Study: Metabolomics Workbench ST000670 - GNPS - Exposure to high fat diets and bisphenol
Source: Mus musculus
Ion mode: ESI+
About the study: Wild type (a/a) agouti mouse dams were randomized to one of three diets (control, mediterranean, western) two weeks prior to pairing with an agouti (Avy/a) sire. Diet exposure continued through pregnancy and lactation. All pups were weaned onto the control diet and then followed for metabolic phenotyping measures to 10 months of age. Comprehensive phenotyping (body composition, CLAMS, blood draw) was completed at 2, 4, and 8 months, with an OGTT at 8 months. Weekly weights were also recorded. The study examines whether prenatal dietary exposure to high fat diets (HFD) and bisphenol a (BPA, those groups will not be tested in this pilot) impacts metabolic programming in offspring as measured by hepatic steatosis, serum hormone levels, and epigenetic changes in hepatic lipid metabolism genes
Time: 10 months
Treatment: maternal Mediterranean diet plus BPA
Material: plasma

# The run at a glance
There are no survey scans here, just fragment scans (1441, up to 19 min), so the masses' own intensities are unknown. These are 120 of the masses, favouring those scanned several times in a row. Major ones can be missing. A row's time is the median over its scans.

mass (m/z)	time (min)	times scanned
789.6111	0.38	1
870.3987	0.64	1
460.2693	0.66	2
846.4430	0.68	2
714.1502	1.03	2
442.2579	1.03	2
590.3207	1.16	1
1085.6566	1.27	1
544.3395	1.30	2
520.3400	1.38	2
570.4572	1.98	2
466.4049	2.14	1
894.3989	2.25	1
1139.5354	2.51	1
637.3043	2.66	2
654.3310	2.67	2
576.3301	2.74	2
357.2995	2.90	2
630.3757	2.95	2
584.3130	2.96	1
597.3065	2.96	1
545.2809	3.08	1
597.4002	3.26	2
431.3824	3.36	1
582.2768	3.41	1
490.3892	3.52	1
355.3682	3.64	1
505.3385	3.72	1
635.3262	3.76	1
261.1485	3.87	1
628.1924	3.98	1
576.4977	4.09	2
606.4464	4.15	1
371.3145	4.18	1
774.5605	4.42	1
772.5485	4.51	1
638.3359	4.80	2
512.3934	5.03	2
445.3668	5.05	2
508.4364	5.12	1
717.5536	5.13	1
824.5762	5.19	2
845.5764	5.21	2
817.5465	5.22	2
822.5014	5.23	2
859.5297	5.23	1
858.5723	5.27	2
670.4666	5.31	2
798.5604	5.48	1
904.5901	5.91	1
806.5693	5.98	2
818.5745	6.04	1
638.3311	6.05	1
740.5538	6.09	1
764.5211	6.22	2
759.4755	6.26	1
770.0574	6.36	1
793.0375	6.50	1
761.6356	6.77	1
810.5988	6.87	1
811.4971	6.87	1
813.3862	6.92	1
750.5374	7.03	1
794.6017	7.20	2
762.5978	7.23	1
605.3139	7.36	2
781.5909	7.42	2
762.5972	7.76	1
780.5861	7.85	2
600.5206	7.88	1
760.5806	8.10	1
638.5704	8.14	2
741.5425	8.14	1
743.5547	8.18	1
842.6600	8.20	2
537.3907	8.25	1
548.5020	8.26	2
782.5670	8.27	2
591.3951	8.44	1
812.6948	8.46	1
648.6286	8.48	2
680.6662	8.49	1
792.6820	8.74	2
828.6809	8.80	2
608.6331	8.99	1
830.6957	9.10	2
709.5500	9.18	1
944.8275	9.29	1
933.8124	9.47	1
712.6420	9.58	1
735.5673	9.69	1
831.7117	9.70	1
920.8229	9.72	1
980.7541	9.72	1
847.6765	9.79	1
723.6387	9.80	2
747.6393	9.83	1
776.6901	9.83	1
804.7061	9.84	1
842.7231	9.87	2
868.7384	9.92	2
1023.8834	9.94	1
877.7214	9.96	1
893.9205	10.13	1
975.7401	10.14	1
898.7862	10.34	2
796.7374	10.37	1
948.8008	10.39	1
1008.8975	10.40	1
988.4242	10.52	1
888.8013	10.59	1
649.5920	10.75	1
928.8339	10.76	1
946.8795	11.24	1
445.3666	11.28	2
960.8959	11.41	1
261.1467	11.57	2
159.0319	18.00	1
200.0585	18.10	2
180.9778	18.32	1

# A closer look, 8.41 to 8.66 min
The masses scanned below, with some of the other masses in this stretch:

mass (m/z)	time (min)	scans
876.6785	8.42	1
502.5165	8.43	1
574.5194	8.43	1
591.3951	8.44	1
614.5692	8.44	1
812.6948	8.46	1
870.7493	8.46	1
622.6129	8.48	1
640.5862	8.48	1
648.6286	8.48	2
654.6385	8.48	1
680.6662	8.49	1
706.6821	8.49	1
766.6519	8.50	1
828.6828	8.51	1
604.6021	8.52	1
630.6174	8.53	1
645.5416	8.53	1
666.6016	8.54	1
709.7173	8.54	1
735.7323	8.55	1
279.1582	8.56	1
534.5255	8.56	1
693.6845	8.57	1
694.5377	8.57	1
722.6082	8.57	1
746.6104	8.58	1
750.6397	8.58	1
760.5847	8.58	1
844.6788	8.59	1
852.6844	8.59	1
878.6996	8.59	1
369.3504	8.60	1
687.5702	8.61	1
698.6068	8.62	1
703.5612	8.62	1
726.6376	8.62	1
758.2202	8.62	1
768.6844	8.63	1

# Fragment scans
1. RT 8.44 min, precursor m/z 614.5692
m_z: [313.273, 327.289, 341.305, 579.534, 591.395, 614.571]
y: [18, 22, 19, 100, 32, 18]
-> Fragments are those of a diacylglycerol. Mass fits DG 34:0, C37H72O5, as [M+NH4]+.
Fragment ions: 313.273: C19H37O3+ | 327.289: C20H39O3+ | 341.305: C21H41O3+ | 579.534: C37H71O4+ | 614.571: C37H76NO5+ (precursor)

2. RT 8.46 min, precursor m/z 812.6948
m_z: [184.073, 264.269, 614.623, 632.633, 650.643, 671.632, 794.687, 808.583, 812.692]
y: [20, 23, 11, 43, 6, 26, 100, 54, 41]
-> Likely formula C48H93NO8 ([M+H]+, ion C48H94NO8+).
Fragment ions: 264.269: C18H34N+ | 614.623: C42H80NO+ | 632.633: C42H82NO2+ | 650.643: C42H84NO3+ | 671.632: C45H83O3+ | 794.687: C48H92NO7+ | 812.692: C48H94NO8+ (precursor)

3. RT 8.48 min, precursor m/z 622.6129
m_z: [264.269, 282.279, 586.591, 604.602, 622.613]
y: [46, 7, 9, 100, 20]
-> [M+H]+ of Cer 18:1;O2/22:0, C40H79NO3 (rule-based lipid annotation).
Fragment ions: 264.269: C18H34N+ | 282.279: C18H36NO+ | 586.591: C40H76NO+ | 604.602: C40H78NO2+ | 622.613: C40H80NO3+ (precursor)

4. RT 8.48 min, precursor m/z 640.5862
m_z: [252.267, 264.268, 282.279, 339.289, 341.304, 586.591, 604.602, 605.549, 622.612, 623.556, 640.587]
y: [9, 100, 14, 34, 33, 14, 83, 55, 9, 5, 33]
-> Composition C39H78NO5+; not identified further.
Fragment ions: 264.268: C18H34N+ | 282.279: C18H36NO+ | 339.289: C21H39O3+ | 341.304: C21H41O3+ | 605.549: C39H73O4+ | 640.587: C39H78NO5+ (precursor)

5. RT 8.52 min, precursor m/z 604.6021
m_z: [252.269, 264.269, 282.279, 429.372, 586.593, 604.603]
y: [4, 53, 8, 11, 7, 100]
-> Appears at about the same time as scan 3, and together they fit one molecule, C40H79NO3, as [M+H]+ there and [M+H-H2O]+ here. So this ion is probably C40H78NO2+.
Fragment ions: 252.269: C17H34N+ | 264.269: C18H34N+ | 282.279: C18H36NO+ | 586.593: C40H76NO+ | 604.603: C40H78NO2+ (precursor)

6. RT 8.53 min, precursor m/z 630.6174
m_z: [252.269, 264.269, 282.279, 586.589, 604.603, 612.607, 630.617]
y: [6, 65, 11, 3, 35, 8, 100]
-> Composition C42H80NO2+; not identified further. Class: Sphingolipids.
Fragment ions: 252.269: C17H34N+ | 264.269: C18H34N+ | 282.279: C18H36NO+ | 586.589: C40H76NO+ | 604.603: C40H78NO2+ | 612.607: C42H78NO+ | 630.617: C42H80NO2+ (precursor)

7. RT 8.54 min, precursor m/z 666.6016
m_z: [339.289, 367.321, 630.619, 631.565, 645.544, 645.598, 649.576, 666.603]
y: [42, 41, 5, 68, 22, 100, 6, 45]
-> [M+NH4]+ of DG 18:1_20:1, C41H76O5 (rule-based lipid annotation).
Fragment ions: 339.289: C21H39O3+ | 367.321: C23H43O3+ | 631.565: C41H75O4+ | 649.576: C41H77O5+ | 666.603: C41H80NO5+ (precursor)

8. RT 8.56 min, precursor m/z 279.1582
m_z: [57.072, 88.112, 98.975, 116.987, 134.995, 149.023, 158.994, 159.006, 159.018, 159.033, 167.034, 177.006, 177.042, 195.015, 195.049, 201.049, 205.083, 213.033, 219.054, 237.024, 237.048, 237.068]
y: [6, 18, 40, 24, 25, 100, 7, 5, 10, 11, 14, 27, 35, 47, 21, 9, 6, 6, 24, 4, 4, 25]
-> Likely formula C16H22O4 ([M+H]+, ion C16H23O4+). Some main peaks are unassigned, so the spectrum may be mixed.

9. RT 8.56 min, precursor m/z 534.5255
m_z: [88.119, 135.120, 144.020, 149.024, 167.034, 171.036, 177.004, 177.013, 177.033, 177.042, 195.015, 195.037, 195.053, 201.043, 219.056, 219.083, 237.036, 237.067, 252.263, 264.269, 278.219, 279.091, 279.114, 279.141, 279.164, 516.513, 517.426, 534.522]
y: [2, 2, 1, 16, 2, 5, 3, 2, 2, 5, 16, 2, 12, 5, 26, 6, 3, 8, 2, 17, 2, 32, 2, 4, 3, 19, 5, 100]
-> Cer 18:1;O2/17:0, C35H69NO3, [M+H-H2O]+; ceramide by its class-specific fragments.
Fragment ions: 264.269: C18H34N+ | 516.513: C35H66NO+ | 534.522: C35H68NO2+ (precursor)

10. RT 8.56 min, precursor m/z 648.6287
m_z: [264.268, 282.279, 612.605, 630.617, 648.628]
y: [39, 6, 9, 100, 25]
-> The fragments point to ceramide: Cer 18:1;O2/24:1, C42H81NO3, [M+H]+.
Fragment ions: 264.268: C18H34N+ | 282.279: C18H36NO+ | 612.605: C42H78NO+ | 630.617: C42H80NO2+ | 648.628: C42H82NO3+ (precursor)

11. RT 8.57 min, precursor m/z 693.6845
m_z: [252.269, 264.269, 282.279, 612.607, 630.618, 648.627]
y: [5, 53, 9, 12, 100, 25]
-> Likely inorganic or metal-containing ion.

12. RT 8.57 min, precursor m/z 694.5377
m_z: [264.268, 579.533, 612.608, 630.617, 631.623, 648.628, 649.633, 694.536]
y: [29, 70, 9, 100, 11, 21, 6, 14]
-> Likely inorganic or metal-containing ion.

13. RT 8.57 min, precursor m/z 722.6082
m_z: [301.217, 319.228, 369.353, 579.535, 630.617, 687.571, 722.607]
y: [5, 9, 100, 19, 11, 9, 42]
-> [M+NH4]+ of CE 20:4;O2, C47H76O4.
Fragment ions: 301.217: C20H29O2+ | 319.228: C20H31O3+ | 369.353: C27H45+ | 579.535: C37H71O4+ | 687.571: C47H75O3+ | 722.607: C47H80NO4+ (precursor)

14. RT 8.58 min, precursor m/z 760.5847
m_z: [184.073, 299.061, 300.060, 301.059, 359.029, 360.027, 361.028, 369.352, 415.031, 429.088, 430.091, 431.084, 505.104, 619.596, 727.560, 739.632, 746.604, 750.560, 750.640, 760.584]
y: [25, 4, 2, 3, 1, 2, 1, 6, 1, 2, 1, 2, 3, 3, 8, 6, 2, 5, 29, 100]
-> Level 3: PC 34:1 | C42H82NO8P | [M+H]+.
Fragment ions: 184.073: C5H15NO4P+ | 369.352: C27H45+ | 760.584: C42H83NO8P+ (precursor)

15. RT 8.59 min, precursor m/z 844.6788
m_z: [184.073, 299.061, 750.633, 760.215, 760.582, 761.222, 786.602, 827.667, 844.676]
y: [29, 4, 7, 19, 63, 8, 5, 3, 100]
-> Likely formula C48H94NO8P ([M+H]+, ion C48H95NO8P+).
Fragment ions: 184.073: C5H15NO4P+ | 750.633: C42H89NO7P+ | 760.582: C42H83NO8P+ | 786.602: C44H85NO8P+ | 844.676: C48H95NO8P+ (precursor)

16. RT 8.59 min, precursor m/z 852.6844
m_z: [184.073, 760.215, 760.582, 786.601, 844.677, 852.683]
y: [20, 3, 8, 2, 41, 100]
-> Ion formula probably C50H95NO7P+.

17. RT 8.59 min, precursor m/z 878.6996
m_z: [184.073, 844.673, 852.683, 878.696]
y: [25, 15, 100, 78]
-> Likely the lipid PC O-44:5 (C52H96NO7P, [M+H]+).
Fragment ions: 184.073: C5H15NO4P+ | 844.673: C52H93O6P+• | 852.683: C50H95NO7P+ | 878.696: C52H97NO7P+ (precursor)

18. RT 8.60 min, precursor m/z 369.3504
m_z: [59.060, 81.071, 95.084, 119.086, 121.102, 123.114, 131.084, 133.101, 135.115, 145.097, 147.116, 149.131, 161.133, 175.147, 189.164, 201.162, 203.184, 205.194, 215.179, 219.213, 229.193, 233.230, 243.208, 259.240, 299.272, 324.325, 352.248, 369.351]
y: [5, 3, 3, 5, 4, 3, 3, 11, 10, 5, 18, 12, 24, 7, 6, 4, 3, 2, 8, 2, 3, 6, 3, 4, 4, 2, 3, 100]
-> Composition C27H45+; not identified further. Class: Steroids and steroid derivatives. May be an in-source fragment.
Fragment ions: 81.071: C6H9+ | 119.086: C9H11+ | 133.101: C10H13+ | 147.116: C11H15+ | 161.133: C12H17+ | 175.147: C13H19+ | 189.164: C14H21+ | 215.179: C16H23+ | 299.272: C22H35+ | 369.351: C27H45+ (precursor)

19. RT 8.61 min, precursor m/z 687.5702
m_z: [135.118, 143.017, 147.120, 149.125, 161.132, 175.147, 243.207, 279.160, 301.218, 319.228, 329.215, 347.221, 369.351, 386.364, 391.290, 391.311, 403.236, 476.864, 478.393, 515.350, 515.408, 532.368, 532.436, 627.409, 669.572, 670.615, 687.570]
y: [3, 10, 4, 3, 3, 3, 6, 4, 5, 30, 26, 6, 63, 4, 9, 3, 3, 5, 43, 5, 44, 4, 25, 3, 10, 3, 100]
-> Ion formula probably C47H75O3+. A better scan would help confirm this.

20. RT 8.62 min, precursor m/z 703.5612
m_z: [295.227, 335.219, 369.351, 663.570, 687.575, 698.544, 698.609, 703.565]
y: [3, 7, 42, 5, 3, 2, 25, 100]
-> Ion formula probably C45H76NaO4+.
Fragment ions: 295.227: C18H31O3+ | 335.219: C18H32NaO4+ | 703.565: C45H76NaO4+ (precursor)

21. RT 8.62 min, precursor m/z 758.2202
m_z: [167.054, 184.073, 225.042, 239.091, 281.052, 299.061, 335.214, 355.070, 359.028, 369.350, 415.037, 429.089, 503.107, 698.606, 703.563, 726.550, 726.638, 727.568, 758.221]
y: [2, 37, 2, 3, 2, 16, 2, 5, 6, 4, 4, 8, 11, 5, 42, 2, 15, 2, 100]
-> Likely siloxane background ion.

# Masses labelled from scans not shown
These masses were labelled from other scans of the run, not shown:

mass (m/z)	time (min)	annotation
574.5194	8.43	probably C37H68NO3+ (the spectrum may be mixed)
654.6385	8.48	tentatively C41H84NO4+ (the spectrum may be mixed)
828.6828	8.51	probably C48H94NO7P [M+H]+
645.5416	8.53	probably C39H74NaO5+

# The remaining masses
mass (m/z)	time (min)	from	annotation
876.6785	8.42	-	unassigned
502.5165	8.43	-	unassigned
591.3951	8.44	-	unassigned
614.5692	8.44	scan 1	DG 34:0, C37H72O5 [M+NH4]+
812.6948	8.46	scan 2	probably C48H93NO8 [M+H]+
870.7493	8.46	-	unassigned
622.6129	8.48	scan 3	Cer 18:1;O2/22:0, C40H79NO3 [M+H]+
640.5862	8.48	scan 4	C39H78NO5+
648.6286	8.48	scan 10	Cer 18:1;O2/24:1, C42H81NO3 [M+H]+
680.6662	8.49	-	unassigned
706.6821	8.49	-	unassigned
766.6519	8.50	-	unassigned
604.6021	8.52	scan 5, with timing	probably [M+H-H2O]+ of the molecule that gives 622.6129 (Cer 18:1;O2/22:0)
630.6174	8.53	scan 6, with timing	probably [M+H-H2O]+ of the molecule that gives 648.6286 (Cer 18:1;O2/24:1)
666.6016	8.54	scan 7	DG 18:1_20:1, C41H76O5 [M+NH4]+
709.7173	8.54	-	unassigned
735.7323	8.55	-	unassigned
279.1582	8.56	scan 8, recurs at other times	probably C16H22O4 [M+H]+ (the spectrum may be mixed) (perhaps background, or a peak's tail)
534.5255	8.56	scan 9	Cer 18:1;O2/17:0, C35H69NO3 [M+H-H2O]+
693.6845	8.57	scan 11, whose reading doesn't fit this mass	unassigned
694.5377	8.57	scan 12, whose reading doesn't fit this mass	unassigned
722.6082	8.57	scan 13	CE 20:4;O2, C47H76O4 [M+NH4]+
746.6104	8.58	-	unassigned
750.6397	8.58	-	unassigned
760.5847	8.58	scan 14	PC 34:1, C42H82NO8P [M+H]+
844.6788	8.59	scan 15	probably C48H94NO8P [M+H]+
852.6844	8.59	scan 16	tentatively C50H95NO7P+
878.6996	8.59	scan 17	likely PC O-44:5, C52H96NO7P [M+H]+
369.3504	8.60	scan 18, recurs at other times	C27H45+ (perhaps background, or a peak's tail)
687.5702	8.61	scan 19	tentatively C47H75O3+
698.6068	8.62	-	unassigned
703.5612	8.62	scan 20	tentatively C45H76NaO4+
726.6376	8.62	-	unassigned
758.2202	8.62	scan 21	probably a siloxane background ion
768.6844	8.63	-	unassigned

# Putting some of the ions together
- At 8.48 min, 2 masses probably come from one molecule, Cer 18:1;O2/22:0 (C40H79NO3): 622.6129 [M+H]+ and 604.6021 [M+H-H2O]+.
- At 8.48 min, 2 masses probably come from one molecule, Cer 18:1;O2/24:1 (C42H81NO3): 648.6286 [M+H]+ and 630.6174 [M+H-H2O]+.